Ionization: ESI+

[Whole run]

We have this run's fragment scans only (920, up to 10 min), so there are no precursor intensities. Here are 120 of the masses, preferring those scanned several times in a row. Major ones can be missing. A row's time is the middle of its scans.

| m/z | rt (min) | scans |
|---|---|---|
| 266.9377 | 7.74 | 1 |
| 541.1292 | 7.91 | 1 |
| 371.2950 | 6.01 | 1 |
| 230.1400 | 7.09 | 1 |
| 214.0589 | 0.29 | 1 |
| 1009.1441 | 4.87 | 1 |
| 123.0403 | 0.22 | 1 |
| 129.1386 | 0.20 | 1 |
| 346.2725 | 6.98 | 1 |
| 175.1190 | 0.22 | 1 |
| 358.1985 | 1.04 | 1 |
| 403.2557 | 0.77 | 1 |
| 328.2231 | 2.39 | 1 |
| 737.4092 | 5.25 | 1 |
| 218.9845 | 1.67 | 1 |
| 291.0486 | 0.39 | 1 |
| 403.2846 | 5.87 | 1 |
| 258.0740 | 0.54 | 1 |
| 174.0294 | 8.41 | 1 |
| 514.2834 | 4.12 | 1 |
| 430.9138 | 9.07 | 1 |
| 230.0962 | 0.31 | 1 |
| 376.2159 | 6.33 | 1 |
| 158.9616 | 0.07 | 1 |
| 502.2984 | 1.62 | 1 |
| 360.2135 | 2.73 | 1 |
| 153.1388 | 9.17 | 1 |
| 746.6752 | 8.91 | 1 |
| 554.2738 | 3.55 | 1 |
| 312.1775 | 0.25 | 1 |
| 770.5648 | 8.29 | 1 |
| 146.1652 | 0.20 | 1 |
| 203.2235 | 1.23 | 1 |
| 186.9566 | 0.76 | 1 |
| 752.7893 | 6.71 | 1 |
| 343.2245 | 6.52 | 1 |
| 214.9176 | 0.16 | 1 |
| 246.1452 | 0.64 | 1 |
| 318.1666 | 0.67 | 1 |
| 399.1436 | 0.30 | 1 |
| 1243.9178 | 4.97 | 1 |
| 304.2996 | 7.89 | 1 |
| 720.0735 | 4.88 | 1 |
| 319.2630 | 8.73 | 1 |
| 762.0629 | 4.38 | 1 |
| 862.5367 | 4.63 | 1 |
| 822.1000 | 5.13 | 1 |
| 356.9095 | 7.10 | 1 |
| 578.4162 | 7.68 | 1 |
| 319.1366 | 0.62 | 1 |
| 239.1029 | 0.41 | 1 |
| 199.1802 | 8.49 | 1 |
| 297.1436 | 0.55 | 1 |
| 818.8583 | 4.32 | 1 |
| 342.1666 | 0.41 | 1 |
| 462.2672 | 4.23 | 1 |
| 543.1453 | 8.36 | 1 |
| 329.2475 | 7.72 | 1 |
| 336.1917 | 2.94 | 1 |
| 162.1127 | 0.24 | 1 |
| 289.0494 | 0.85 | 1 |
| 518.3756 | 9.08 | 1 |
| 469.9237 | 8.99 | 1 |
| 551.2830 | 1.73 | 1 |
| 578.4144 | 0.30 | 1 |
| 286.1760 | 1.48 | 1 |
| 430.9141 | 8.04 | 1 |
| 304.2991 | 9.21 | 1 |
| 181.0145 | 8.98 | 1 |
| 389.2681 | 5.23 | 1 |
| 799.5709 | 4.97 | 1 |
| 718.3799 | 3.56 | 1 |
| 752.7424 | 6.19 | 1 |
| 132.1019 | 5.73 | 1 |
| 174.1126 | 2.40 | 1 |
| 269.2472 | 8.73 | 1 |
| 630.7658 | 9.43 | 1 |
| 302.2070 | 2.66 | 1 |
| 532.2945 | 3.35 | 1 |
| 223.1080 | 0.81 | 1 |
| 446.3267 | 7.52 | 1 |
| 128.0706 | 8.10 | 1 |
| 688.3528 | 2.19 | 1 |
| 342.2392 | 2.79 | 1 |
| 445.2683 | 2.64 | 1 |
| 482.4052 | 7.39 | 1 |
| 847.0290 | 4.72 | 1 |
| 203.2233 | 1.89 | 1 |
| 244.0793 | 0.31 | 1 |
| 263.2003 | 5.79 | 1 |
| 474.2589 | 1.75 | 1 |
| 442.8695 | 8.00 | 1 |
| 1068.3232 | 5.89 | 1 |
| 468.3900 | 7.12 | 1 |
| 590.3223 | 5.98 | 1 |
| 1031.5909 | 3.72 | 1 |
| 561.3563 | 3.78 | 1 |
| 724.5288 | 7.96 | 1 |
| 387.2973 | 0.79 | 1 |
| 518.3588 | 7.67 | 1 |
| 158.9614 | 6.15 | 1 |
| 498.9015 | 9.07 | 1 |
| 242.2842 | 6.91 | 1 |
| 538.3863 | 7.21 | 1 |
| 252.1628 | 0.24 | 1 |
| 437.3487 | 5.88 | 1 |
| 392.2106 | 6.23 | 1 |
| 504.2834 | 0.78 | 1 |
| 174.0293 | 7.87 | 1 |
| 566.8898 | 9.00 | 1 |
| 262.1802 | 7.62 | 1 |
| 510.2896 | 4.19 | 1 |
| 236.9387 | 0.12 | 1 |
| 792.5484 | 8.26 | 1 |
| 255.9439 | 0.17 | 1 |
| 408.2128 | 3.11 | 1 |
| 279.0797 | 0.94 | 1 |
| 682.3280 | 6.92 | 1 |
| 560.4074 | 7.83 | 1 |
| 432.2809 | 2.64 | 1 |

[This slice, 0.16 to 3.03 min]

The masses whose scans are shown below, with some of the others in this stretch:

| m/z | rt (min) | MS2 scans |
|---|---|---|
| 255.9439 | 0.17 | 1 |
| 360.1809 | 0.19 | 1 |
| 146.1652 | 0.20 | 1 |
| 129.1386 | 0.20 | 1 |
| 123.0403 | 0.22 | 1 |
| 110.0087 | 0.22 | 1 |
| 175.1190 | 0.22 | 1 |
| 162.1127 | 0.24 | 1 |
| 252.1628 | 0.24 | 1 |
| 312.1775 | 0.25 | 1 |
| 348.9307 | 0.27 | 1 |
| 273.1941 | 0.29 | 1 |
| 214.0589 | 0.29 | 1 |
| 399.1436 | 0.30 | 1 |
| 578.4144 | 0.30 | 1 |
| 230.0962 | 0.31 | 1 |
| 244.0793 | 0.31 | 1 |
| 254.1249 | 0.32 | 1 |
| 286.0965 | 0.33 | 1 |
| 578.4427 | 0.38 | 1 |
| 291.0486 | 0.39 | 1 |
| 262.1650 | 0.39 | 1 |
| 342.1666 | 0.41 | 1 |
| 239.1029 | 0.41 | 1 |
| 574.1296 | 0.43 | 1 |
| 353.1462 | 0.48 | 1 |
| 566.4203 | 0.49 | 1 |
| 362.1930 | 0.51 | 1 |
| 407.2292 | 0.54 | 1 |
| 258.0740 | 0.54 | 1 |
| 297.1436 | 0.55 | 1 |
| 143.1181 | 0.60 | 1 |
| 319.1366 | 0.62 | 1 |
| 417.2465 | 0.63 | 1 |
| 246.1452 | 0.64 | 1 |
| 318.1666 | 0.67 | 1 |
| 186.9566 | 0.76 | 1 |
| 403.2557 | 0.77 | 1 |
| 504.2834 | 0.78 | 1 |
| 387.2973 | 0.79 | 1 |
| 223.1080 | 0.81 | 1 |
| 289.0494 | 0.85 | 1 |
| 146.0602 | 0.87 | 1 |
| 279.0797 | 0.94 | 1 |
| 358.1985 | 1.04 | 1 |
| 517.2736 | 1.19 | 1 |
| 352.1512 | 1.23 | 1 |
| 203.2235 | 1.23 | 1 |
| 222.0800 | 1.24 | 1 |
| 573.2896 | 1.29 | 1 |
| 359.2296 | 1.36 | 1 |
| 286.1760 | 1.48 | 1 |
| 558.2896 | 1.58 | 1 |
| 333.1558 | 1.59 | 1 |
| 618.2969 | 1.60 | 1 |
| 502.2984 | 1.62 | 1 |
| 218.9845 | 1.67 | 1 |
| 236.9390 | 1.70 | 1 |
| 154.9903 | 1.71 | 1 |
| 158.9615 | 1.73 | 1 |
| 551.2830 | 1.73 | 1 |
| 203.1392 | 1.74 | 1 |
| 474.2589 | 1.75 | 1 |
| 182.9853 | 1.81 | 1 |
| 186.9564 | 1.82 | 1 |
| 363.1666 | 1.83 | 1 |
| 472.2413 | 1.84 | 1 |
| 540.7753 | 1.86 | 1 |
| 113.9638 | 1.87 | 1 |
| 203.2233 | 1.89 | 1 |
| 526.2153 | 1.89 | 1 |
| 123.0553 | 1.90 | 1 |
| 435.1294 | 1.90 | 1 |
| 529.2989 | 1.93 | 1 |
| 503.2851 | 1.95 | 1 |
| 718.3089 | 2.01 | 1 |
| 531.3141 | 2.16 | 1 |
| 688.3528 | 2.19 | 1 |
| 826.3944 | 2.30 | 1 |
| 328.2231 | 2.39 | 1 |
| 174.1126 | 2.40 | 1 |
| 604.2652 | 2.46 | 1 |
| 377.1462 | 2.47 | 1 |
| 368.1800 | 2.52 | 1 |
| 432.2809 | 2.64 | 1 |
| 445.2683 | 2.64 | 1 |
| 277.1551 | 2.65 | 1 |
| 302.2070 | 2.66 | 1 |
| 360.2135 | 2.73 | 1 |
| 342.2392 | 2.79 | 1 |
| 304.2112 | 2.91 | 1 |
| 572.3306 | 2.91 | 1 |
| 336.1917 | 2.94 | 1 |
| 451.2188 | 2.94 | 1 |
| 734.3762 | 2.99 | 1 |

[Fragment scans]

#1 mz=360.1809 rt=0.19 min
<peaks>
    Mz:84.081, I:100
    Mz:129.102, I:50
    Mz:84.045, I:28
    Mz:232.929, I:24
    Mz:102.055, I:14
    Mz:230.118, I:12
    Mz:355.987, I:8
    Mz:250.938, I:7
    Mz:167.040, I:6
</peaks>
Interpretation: Small ions: 129.102 C6H13N2O+, 102.055 C4H8NO2+, 84.081 C5H10N+, 84.045 C4H6NO+.

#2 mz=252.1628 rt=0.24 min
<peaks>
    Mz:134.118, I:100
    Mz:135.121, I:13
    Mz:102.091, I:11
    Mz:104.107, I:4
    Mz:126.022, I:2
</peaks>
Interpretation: Ranked ion formulas (unconfirmed): C11H26NO3S+, score 0.70. Top candidate: [M+H]+ of C11H25NO3S. Assuming C11H26NO3S+: peaks explained: 134.118 C6H16NO2+, 102.091 C5H12NO+.

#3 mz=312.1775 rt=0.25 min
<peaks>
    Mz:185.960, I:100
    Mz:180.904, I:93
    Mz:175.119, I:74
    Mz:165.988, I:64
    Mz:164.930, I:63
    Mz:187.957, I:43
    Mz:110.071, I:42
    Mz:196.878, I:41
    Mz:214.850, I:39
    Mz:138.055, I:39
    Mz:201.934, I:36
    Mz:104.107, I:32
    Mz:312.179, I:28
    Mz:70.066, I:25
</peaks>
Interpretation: Tentative composition C12H22N7O3+. Some main peaks are unassigned, so the spectrum may be mixed.

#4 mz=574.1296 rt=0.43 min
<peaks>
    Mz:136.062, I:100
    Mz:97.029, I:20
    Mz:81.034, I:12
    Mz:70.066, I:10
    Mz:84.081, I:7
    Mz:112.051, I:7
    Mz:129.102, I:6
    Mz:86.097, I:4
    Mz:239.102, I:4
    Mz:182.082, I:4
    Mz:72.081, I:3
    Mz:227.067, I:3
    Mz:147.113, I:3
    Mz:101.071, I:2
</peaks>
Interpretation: Ion C19H25N7O12P+, likely [M+H]+ of C19H24N7O12P; structure open. Confidence 0.95.
Assigned peaks: 136.062 = C5H6N5+; 129.102 = C6H13N2O+; 112.051 = C4H6N3O+; 97.029 = C5H5O2+; 86.097 = C5H12N+; 84.081 = C5H10N+; 81.034 = C5H5O+; 70.066 = C4H8N+
Possible structures for C19H24N7O12P [M+H]+ (probability): Nc1ncnc2c1ncn2C1OC(CO)C(OP(=O)(O)OCC2OC(n3ccc(=O)[nH]c3=O)C(O)C2O)C1O 0.25; Uridylyladenosine, Nc1ncnc2c1ncn2C1OC(COP(=O)(O)OC2C(CO)OC(n3ccc(=O)[nH]c3=O)C2O)C(O)C1O 0.17; other 0.58

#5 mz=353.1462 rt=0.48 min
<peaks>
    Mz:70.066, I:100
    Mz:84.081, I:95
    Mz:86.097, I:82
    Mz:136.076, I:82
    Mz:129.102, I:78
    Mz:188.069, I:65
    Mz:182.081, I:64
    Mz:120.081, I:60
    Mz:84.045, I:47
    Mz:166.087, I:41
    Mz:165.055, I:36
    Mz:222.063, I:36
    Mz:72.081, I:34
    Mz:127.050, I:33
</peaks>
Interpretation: Tentative composition C18H22N2NaO4+. Another ion of the same compound would help confirm this. Confidence 0.66.
Assigned peaks: 222.063 = C10H10N2O4+•; 188.069 = C9H11NNaO2+; 182.081 = C9H12NO3+; 166.087 = C9H12NO2+; 165.055 = C9H9O3+; 136.076 = C8H10NO+; 129.102 = C6H13N2O+; 127.050 = C5H7N2O2+; 120.081 = C8H10N+; 86.097 = C5H12N+; 84.081 = C5H10N+; 84.045 = C4H6NO+; 72.081 = C4H10N+; 70.066 = C4H8N+

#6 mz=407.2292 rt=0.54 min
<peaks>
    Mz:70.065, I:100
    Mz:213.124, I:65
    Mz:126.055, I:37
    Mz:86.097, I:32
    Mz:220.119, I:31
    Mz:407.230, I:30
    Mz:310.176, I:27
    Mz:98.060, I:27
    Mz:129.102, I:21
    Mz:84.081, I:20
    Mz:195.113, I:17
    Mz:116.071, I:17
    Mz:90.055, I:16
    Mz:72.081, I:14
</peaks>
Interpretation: Ion C20H31N4O5+, likely [M+H]+ of C20H30N4O5; structure open. Confidence 0.89.
Assigned peaks: 407.230 = precursor; 310.176 = C15H24N3O4+; 220.119 = C9H18NO5+; 213.124 = C10H17N2O3+; 195.113 = C10H15N2O2+; 129.102 = C6H13N2O+; 126.055 = C6H8NO2+; 116.071 = C5H10NO2+; 98.060 = C5H8NO+; 90.055 = C3H8NO2+; 86.097 = C5H12N+; 84.081 = C5H10N+; 72.081 = C4H10N+; 70.065 = C4H8N+
Possible structures for C20H30N4O5 [M+H]+ (probability): O=C(O)C1CCCN1C(=O)C1CCCN1C(=O)C1CCCN1C(=O)C1CCCN1 (in silico) 0.22; other 0.78

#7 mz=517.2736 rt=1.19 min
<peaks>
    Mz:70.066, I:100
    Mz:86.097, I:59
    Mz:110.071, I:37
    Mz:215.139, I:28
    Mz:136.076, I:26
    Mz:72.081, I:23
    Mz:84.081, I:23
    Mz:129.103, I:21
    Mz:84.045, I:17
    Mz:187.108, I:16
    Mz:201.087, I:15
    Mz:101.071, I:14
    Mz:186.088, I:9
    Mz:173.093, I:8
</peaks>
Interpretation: Small ions: 173.093 C7H13N2O3+, 136.076 C8H10NO+, 129.103 C6H13N2O+, 110.071 C5H8N3+, 101.071 C4H9N2O+, 86.097 C5H12N+, 84.081 C5H10N+, 84.045 C4H6NO+, 72.081 C4H10N+, 70.066 C4H8N+.

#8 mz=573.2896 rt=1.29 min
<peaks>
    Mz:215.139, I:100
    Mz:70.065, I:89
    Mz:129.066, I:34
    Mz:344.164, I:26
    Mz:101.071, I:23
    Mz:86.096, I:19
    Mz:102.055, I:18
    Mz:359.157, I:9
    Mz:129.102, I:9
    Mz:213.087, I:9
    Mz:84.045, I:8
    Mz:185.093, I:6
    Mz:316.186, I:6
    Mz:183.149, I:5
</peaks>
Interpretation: Small ions: 129.102 C6H13N2O+, 129.066 C5H9N2O2+, 102.055 C4H8NO2+, 101.071 C4H9N2O+, 86.096 C5H12N+, 84.045 C4H6NO+, 70.065 C4H8N+.

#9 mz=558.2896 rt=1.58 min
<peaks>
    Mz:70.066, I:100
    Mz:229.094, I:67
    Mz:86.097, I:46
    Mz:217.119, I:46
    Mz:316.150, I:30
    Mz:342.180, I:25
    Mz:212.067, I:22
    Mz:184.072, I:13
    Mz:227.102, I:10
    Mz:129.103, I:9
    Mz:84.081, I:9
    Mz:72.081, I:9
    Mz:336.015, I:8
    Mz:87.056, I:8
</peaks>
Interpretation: Small ions: 129.103 C6H13N2O+, 87.056 C3H7N2O+, 86.097 C5H12N+, 84.081 C5H10N+, 72.081 C4H10N+, 70.066 C4H8N+.

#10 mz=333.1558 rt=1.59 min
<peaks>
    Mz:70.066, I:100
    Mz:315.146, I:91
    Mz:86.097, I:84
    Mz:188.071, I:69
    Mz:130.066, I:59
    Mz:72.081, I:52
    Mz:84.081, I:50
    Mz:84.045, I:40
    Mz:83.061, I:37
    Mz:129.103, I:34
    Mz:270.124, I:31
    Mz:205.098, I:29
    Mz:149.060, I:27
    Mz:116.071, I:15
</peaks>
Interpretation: [M+H]+ of C16H20N4O4; a weak lead is Glutaminyl-tryptophan, NC(=O)CCC(N)C(=O)NC(Cc1c[nH]c2ccccc12)C(=O)O or something close to it. Confidence 0.57. Class: Carboxylic acids and derivatives.
Assigned peaks: 315.146 = C16H19N4O3+; 270.124 = C15H16N3O2+; 205.098 = C11H13N2O2+; 188.071 = C11H10NO2+; 149.060 = C9H9O2+; 130.066 = C9H8N+; 129.103 = C6H13N2O+; 116.071 = C5H10NO2+; 86.097 = C5H12N+; 84.081 = C5H10N+; 84.045 = C4H6NO+; 83.061 = C4H7N2+; 72.081 = C4H10N+; 70.066 = C4H8N+

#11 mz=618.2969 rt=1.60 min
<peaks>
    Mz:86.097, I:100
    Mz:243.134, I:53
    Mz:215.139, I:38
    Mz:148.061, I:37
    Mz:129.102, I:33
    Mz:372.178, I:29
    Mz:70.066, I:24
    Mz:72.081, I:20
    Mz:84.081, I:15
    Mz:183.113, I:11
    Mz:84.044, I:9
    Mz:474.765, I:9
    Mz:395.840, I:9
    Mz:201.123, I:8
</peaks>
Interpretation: Small ions: 148.061 C5H10NO4+, 129.102 C6H13N2O+, 86.097 C5H12N+, 84.081 C5H10N+, 84.044 C4H6NO+, 72.081 C4H10N+, 70.066 C4H8N+. Ranked ion formulas (unconfirmed): C38H40N3O5+, score 0.11.

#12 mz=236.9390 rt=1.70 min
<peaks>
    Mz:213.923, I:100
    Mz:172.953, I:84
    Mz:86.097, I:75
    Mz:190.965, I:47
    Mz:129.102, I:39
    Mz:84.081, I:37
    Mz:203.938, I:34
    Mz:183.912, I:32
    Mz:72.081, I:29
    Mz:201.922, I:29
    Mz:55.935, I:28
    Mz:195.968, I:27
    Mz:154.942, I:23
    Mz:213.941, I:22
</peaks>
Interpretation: Likely inorganic or metal-containing ion. Confidence 0.80.

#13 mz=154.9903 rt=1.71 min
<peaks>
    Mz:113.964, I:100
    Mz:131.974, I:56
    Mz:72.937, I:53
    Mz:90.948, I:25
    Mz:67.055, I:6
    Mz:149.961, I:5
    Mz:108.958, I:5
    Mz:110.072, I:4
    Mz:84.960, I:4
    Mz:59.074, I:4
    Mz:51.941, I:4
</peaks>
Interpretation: Likely inorganic or metal-containing ion. Confidence 0.80.

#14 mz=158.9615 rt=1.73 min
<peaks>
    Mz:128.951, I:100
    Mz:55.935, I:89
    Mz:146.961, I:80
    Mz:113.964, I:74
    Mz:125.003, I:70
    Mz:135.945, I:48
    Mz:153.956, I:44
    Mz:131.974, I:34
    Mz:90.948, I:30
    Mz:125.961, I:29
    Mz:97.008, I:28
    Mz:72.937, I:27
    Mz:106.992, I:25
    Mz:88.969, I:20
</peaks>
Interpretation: Likely salt cluster ion. Confidence 0.80.

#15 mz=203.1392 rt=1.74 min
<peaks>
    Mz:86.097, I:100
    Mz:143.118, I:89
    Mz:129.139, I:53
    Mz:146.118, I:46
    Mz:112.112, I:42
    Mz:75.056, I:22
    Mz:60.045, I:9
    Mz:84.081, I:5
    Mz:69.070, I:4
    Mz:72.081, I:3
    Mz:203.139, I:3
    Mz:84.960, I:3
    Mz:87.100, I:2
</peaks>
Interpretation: Ion C9H19N2O3+, likely [M+H]+ of C9H18N2O3; structure open. Confidence 0.83. Class: Carboxylic acids and derivatives.
Assigned peaks: 203.139 = precursor; 146.118 = C7H16NO2+; 143.118 = C7H15N2O+; 129.139 = C7H17N2+; 112.112 = C7H14N+; 86.097 = C5H12N+; 84.081 = C5H10N+; 75.056 = C2H7N2O+; 60.045 = C2H6NO+
Possible structures for C9H18N2O3 [M+H]+ (probability): methyl (2S,3S)-2-[(2-aminoacetyl)amino]-3-methylpentanoate, CCC(C)C(NC(=O)CN)C(=O)OC 0.11; other 0.89

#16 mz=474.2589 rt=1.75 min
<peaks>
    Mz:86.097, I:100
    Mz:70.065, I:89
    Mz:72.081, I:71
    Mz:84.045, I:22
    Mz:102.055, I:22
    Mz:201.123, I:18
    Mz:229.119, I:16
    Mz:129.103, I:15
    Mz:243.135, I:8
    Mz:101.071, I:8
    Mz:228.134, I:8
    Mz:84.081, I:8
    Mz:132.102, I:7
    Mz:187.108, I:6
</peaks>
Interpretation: Small ions: 132.102 C6H14NO2+, 129.103 C6H13N2O+, 102.055 C4H8NO2+, 101.071 C4H9N2O+, 86.097 C5H12N+, 84.081 C5H10N+, 84.045 C4H6NO+, 72.081 C4H10N+, 70.065 C4H8N+. Ranked ion formulas (unconfirmed): C25H36N3O6+, score 0.08.

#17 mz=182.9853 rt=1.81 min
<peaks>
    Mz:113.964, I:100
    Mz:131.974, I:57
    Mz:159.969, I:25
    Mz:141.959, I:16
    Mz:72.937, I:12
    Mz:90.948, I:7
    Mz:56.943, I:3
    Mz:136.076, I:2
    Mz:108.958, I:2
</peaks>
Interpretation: Likely inorganic or metal-containing ion. Confidence 0.80.

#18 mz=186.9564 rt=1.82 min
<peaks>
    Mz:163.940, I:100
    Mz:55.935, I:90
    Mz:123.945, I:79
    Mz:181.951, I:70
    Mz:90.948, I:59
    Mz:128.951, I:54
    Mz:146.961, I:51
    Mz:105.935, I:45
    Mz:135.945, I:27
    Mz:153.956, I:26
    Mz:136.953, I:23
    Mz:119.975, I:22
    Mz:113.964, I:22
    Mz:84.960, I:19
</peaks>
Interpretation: Likely inorganic or metal-containing ion. Confidence 0.80.

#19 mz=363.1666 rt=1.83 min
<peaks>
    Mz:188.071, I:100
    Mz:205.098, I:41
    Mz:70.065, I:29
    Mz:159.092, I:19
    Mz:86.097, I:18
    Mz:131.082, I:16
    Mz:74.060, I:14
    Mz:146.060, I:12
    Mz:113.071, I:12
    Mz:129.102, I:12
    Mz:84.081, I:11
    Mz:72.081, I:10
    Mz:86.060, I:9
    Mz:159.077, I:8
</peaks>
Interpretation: [M+H]+ of C17H22N4O5; a weak lead is CC(O)C(N)C(=O)NCC(=O)NC(Cc1c[nH]c2ccccc12)C(=O)O or something close to it. Confidence 0.51.
Assigned peaks: 205.098 = C11H13N2O2+; 188.071 = C11H10NO2+; 159.092 = C10H11N2+; 159.077 = C6H11N2O3+; 146.060 = C9H8NO+; 131.082 = C5H11N2O2+; 129.102 = C6H13N2O+; 113.071 = C5H9N2O+; 86.097 = C5H12N+; 86.060 = C4H8NO+; 84.081 = C5H10N+; 74.060 = C3H8NO+; 72.081 = C4H10N+; 70.065 = C4H8N+

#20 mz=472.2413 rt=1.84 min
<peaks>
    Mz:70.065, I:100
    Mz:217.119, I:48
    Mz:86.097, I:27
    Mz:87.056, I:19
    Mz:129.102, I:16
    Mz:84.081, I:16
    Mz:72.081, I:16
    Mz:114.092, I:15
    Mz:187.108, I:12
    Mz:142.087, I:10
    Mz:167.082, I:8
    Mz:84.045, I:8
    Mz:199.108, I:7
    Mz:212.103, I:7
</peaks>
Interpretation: Ion C20H34N5O8+, likely [M+H]+ of C20H33N5O8; structure open. Confidence 0.76.
Assigned peaks: 217.119 = C9H17N2O4+; 212.103 = C9H14N3O3+; 199.108 = C9H15N2O3+; 187.108 = C8H15N2O3+; 167.082 = C8H11N2O2+; 142.087 = C7H12NO2+; 129.102 = C6H13N2O+; 114.092 = C6H12NO+; 87.056 = C3H7N2O+; 86.097 = C5H12N+; 84.081 = C5H10N+; 84.045 = C4H6NO+; 72.081 = C4H10N+; 70.065 = C4H8N+
Possible structures for C20H33N5O8 [M+H]+ (probability): CC(=O)NC(C(=O)NC(CC(N)=O)C(=O)N1CCCC1C(=O)NC(C(=O)O)C(C)O)C(C)C (in silico) 0.13; other 0.87

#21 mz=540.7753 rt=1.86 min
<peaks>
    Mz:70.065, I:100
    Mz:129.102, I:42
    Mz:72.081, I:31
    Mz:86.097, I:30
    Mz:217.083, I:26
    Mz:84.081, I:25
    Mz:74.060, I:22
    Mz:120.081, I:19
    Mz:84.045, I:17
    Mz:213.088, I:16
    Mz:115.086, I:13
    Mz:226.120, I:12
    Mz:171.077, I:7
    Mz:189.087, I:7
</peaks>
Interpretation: Small ions: 171.077 C7H11N2O3+, 129.102 C6H13N2O+, 120.081 C8H10N+, 115.086 C5H11N2O+, 86.097 C5H12N+, 84.081 C5H10N+, 84.045 C4H6NO+, 74.060 C3H8NO+, 72.081 C4H10N+, 70.065 C4H8N+.

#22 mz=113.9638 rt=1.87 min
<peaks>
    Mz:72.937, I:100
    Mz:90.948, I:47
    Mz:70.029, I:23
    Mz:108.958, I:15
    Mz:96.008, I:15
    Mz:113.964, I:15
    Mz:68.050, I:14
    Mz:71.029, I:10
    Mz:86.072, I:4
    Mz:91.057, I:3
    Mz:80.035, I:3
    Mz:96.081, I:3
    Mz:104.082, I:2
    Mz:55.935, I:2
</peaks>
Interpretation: Reads as iron adduct ion (FeC2H4NO+). Confidence 0.97.

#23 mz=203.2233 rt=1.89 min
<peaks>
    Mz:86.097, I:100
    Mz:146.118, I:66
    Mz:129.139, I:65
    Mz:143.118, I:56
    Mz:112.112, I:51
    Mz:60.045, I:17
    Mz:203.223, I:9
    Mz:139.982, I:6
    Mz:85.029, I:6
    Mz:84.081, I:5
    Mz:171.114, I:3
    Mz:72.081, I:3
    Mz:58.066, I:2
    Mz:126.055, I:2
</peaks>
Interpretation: [M+H]+ of C10H26N4: Spermine, NCCCNCCCCNCCCN. Some main peaks are unassigned, so the spectrum may be mixed.

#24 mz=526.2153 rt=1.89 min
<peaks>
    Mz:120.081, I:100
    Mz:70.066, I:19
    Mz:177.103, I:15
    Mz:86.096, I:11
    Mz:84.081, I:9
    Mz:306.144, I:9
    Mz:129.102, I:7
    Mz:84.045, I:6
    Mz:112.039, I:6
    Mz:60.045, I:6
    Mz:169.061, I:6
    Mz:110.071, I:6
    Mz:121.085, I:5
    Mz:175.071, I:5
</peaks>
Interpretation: Small ions: 169.061 C7H9N2O3+, 129.102 C6H13N2O+, 120.081 C8H10N+, 112.039 C5H6NO2+, 110.071 C5H8N3+, 86.096 C5H12N+, 84.081 C5H10N+, 84.045 C4H6NO+, 70.066 C4H8N+, 60.045 C2H6NO+.

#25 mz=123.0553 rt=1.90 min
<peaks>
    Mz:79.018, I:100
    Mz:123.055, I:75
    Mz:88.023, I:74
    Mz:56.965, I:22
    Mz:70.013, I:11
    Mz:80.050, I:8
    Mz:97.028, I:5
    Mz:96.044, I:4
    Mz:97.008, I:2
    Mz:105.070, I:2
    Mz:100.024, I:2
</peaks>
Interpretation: Ion C6H7N2O+, likely [M+H]+ of C6H6N2O; structure open.

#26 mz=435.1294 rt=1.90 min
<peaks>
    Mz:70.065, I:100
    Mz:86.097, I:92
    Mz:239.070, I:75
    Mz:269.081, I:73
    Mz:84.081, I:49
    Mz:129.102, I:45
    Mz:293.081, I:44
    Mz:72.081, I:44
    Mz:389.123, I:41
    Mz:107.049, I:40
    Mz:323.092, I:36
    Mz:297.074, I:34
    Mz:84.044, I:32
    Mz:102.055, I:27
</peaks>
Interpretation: Neutral losses: CH2O2 to 389.123. Small ions: 129.102 C6H13N2O+, 107.049 C7H7O+, 102.055 C4H8NO2+, 86.097 C5H12N+, 84.081 C5H10N+, 84.044 C4H6NO+, 72.081 C4H10N+, 70.065 C4H8N+. Ranked ion formulas (unconfirmed): C22H19N4O6+, score 0.28.

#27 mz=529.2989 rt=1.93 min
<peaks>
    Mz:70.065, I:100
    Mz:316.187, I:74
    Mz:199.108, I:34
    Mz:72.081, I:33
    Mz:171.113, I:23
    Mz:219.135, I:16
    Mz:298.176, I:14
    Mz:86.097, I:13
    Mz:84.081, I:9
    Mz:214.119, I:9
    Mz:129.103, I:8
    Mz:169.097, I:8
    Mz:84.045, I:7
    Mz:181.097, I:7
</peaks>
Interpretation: Tentative composition C23H41N6O8+. Confidence 0.72.
Assigned peaks: 316.187 = C14H26N3O5+; 298.176 = C14H24N3O4+; 214.119 = C9H16N3O3+; 199.108 = C9H15N2O3+; 181.097 = C9H13N2O2+; 171.113 = C8H15N2O2+; 169.097 = C8H13N2O2+; 129.103 = C6H13N2O+; 86.097 = C5H12N+; 84.081 = C5H10N+; 84.045 = C4H6NO+; 72.081 = C4H10N+; 70.065 = C4H8N+

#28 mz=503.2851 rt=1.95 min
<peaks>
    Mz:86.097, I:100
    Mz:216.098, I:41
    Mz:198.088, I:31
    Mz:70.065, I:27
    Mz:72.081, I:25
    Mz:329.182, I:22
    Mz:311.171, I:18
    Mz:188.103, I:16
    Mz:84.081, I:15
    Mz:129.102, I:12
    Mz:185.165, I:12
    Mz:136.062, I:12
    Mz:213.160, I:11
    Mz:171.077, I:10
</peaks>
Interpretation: Ion C21H39N6O8+, likely [M+H]+ of C21H38N6O8; structure open. Confidence 0.80. Class: Carboxylic acids and derivatives. A better scan would help confirm this.
Assigned peaks: 329.182 = C14H25N4O5+; 216.098 = C8H14N3O4+; 213.160 = C11H21N2O2+; 198.088 = C8H12N3O3+; 188.103 = C7H14N3O3+; 185.165 = C10H21N2O+; 171.077 = C7H11N2O3+; 136.062 = C5H6N5+; 129.102 = C6H13N2O+; 86.097 = C5H12N+; 84.081 = C5H10N+; 72.081 = C4H10N+; 70.065 = C4H8N+
Possible structures for C21H38N6O8 [M+H]+ (probability): CC(NC(=O)C(N)CCC(N)=O)C(=O)NC(C(=O)NC(CO)C(=O)NC(C(=O)O)C(C)C)C(C)C (in silico) 0.16; other 0.84

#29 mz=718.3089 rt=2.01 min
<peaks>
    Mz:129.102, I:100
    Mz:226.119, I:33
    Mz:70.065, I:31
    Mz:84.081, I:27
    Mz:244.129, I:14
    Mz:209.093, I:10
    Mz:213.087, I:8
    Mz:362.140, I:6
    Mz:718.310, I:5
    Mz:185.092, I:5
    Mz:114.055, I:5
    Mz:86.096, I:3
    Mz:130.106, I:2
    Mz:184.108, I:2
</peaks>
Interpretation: Tentative composition C29H48N7O12S+. Confidence 0.69.
Assigned peaks: 718.310 = precursor; 244.129 = C10H18N3O4+; 226.119 = C10H16N3O3+; 213.087 = C9H13N2O4+; 209.093 = C10H13N2O3+; 185.092 = C8H13N2O3+; 129.102 = C6H13N2O+; 114.055 = C5H8NO2+; 84.081 = C5H10N+; 70.065 = C4H8N+

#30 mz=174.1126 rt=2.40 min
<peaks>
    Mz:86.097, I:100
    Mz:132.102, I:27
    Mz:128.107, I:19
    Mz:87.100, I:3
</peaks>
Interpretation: [M+H]+ of C8H15NO3; a weak lead is N-acetyl-l-leucine, CC(=O)NC(CC(C)C)C(=O)O or something close to it. Confidence 0.63. Class: Carboxylic acids and derivatives.
Assigned peaks: 132.102 = C6H14NO2+; 128.107 = C7H14NO+; 86.097 = C5H12N+

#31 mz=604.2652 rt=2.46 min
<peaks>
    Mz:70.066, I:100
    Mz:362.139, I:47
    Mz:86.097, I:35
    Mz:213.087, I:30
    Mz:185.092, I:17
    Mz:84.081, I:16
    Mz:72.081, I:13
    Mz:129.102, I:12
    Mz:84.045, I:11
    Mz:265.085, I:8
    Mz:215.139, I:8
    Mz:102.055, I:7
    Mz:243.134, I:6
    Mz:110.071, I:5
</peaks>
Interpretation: Ion C25H42N5O10S+, likely [M+H]+ of C25H41N5O10S; structure open. Confidence 0.80.
Assigned peaks: 243.134 = C11H19N2O4+; 215.139 = C10H19N2O3+; 213.087 = C9H13N2O4+; 185.092 = C8H13N2O3+; 129.102 = C6H13N2O+; 110.071 = C5H8N3+; 102.055 = C4H8NO2+; 86.097 = C5H12N+; 84.081 = C5H10N+; 84.045 = C4H6NO+; 72.081 = C4H10N+; 70.066 = C4H8N+

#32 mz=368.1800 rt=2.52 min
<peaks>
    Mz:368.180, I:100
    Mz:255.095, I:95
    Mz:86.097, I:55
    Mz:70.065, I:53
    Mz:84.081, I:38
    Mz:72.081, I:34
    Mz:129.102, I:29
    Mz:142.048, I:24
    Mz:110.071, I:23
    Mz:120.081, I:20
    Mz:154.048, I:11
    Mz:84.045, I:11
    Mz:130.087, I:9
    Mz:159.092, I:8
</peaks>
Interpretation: Ion C15H27N3NaO6+, likely [M+Na]+ of C15H27N3O6; structure open. Another ion of the same compound would help confirm this. Confidence 0.80.
Assigned peaks: 368.180 = precursor; 255.095 = C9H16N2NaO5+; 159.092 = C10H11N2+; 154.048 = C5H9NNaO3+; 142.048 = C4H9NNaO3+; 130.087 = C6H12NO2+; 129.102 = C6H13N2O+; 120.081 = C8H10N+; 110.071 = C5H8N3+; 86.097 = C5H12N+; 84.081 = C5H10N+; 84.045 = C4H6NO+; 72.081 = C4H10N+; 70.065 = C4H8N+

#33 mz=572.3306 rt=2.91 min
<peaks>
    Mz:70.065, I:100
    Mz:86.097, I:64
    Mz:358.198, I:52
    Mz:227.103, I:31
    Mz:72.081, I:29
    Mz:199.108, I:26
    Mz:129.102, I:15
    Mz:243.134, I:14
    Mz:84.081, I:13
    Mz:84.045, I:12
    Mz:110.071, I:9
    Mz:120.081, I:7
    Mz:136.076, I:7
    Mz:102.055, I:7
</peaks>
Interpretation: Small ions: 136.076 C8H10NO+, 129.102 C6H13N2O+, 120.081 C8H10N+, 110.071 C5H8N3+, 102.055 C4H8NO2+, 86.097 C5H12N+, 84.081 C5H10N+, 84.045 C4H6NO+, 72.081 C4H10N+, 70.065 C4H8N+. Ranked ion formulas (unconfirmed): C26H46N5O9+, score 0.09.

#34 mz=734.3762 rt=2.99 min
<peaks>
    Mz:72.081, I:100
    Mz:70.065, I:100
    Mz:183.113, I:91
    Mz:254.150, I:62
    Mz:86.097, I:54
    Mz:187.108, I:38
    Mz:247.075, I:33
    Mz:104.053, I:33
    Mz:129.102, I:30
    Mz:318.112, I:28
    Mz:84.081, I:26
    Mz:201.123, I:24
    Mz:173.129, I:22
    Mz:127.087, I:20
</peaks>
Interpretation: Small ions: 173.129 C8H17N2O2+, 129.102 C6H13N2O+, 127.087 C6H11N2O+, 86.097 C5H12N+, 84.081 C5H10N+, 72.081 C4H10N+, 70.065 C4H8N+.

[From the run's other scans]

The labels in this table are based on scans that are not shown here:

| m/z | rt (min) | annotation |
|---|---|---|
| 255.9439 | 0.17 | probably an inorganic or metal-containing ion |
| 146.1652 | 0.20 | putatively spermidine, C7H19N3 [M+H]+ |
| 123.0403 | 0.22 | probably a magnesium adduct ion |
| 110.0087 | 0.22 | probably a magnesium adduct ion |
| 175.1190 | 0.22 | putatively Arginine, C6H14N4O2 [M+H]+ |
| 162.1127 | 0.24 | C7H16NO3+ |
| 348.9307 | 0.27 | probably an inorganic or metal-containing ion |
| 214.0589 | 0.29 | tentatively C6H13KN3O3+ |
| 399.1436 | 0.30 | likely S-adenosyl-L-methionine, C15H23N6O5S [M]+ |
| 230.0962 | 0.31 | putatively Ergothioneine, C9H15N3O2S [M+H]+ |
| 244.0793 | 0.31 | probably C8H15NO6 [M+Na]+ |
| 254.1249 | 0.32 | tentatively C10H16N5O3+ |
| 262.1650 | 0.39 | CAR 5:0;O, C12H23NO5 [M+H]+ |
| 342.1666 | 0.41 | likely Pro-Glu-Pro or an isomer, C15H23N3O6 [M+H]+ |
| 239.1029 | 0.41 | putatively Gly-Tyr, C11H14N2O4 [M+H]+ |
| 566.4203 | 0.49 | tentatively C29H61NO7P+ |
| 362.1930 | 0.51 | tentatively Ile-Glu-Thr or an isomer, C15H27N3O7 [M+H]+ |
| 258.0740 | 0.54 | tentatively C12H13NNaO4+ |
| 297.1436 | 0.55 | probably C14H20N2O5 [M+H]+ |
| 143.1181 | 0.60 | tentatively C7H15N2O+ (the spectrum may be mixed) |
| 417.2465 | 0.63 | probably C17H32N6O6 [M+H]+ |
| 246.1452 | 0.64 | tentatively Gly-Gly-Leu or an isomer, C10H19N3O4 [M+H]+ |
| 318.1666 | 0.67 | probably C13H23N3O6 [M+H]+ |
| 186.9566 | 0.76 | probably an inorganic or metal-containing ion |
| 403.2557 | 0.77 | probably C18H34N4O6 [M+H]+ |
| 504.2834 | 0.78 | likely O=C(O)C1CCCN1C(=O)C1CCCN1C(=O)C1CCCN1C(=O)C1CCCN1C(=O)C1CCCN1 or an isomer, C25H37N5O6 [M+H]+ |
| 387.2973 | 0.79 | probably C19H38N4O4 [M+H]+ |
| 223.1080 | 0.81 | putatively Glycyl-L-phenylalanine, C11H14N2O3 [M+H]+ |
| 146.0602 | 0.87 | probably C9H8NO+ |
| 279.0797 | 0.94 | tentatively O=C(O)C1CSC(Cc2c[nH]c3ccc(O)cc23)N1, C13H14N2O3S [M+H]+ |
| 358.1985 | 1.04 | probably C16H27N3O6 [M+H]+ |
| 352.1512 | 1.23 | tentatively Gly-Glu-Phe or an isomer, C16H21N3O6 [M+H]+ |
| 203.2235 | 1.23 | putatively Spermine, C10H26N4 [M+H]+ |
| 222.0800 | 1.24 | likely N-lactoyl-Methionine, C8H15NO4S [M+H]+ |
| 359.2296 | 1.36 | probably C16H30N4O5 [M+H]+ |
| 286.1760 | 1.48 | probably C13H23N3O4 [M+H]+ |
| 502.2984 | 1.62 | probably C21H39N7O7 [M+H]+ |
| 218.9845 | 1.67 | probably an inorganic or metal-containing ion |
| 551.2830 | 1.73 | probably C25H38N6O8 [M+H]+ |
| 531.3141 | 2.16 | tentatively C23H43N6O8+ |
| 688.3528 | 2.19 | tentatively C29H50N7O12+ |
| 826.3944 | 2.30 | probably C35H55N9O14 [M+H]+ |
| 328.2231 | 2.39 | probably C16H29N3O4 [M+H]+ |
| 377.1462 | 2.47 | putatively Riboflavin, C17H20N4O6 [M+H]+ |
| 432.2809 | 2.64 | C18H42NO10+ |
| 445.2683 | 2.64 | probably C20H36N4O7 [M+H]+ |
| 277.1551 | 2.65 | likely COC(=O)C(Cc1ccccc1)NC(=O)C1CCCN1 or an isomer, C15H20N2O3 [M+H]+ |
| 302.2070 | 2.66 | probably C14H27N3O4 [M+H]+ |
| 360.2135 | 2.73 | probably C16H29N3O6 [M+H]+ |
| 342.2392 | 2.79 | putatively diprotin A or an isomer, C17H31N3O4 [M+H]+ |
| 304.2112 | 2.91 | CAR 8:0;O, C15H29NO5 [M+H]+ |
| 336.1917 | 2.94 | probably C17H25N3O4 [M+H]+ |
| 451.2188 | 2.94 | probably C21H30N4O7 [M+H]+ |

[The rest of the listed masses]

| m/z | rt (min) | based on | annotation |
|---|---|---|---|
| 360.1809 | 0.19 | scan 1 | not assigned |
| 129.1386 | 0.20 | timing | probably [M+H-NH3]+ of the molecule that gives 146.1652 (putatively spermidine) |
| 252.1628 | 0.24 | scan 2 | not assigned |
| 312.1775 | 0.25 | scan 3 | tentatively C12H22N7O3+ (the spectrum may be mixed) |
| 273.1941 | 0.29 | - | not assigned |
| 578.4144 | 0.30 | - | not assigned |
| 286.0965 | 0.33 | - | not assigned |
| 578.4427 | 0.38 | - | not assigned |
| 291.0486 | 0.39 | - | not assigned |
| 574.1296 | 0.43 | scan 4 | probably C19H24N7O12P [M+H]+ |
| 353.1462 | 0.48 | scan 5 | tentatively C18H22N2NaO4+ |
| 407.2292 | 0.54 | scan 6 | probably C20H30N4O5 [M+H]+ |
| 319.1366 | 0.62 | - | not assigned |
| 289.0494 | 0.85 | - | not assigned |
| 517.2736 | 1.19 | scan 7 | not assigned |
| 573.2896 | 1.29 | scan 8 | not assigned |
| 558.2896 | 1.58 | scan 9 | not assigned |
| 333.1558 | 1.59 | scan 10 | tentatively Glutaminyl-tryptophan or an isomer, C16H20N4O4 [M+H]+ |
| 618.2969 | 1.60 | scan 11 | not assigned |
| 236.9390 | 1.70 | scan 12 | probably an inorganic or metal-containing ion |
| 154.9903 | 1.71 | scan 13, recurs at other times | probably an inorganic or metal-containing ion (perhaps background, or a peak's tail) |
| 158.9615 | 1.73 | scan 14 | probably a salt cluster ion |
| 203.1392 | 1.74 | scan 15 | probably C9H18N2O3 [M+H]+ |
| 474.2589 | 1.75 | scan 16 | not assigned |
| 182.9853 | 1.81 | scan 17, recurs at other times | probably an inorganic or metal-containing ion (perhaps background, or a peak's tail) |
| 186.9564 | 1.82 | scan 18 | probably an inorganic or metal-containing ion |
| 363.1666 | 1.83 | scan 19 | tentatively CC(O)C(N)C(=O)NCC(=O)NC(Cc1c[nH]c2ccccc12)C(=O)O or an isomer, C17H22N4O5 [M+H]+ |
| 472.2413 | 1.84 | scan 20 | probably C20H33N5O8 [M+H]+ |
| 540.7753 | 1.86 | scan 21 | not assigned |
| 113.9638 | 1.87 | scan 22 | probably an iron adduct ion |
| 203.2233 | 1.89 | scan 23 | likely Spermine, C10H26N4 [M+H]+ (the spectrum may be mixed) |
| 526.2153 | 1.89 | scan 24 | not assigned |
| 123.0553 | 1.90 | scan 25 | probably C6H6N2O [M+H]+ |
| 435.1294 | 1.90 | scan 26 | not assigned |
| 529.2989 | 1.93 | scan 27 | tentatively C23H41N6O8+ |
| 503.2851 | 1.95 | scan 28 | probably C21H38N6O8 [M+H]+ |
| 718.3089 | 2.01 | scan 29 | tentatively C29H48N7O12S+ |
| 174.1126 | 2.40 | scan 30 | tentatively N-acetyl-l-leucine or an isomer, C8H15NO3 [M+H]+ |
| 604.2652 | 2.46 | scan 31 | probably C25H41N5O10S [M+H]+ |
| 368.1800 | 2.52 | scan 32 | probably C15H27N3O6 [M+Na]+ |
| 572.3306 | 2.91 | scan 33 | not assigned |
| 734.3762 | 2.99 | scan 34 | not assigned |

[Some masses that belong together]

- At 0.20 min, 2 masses probably come from one molecule, putatively spermidine (C7H19N3): 146.1652 [M+H]+ and 129.1386 [M+H-NH3]+.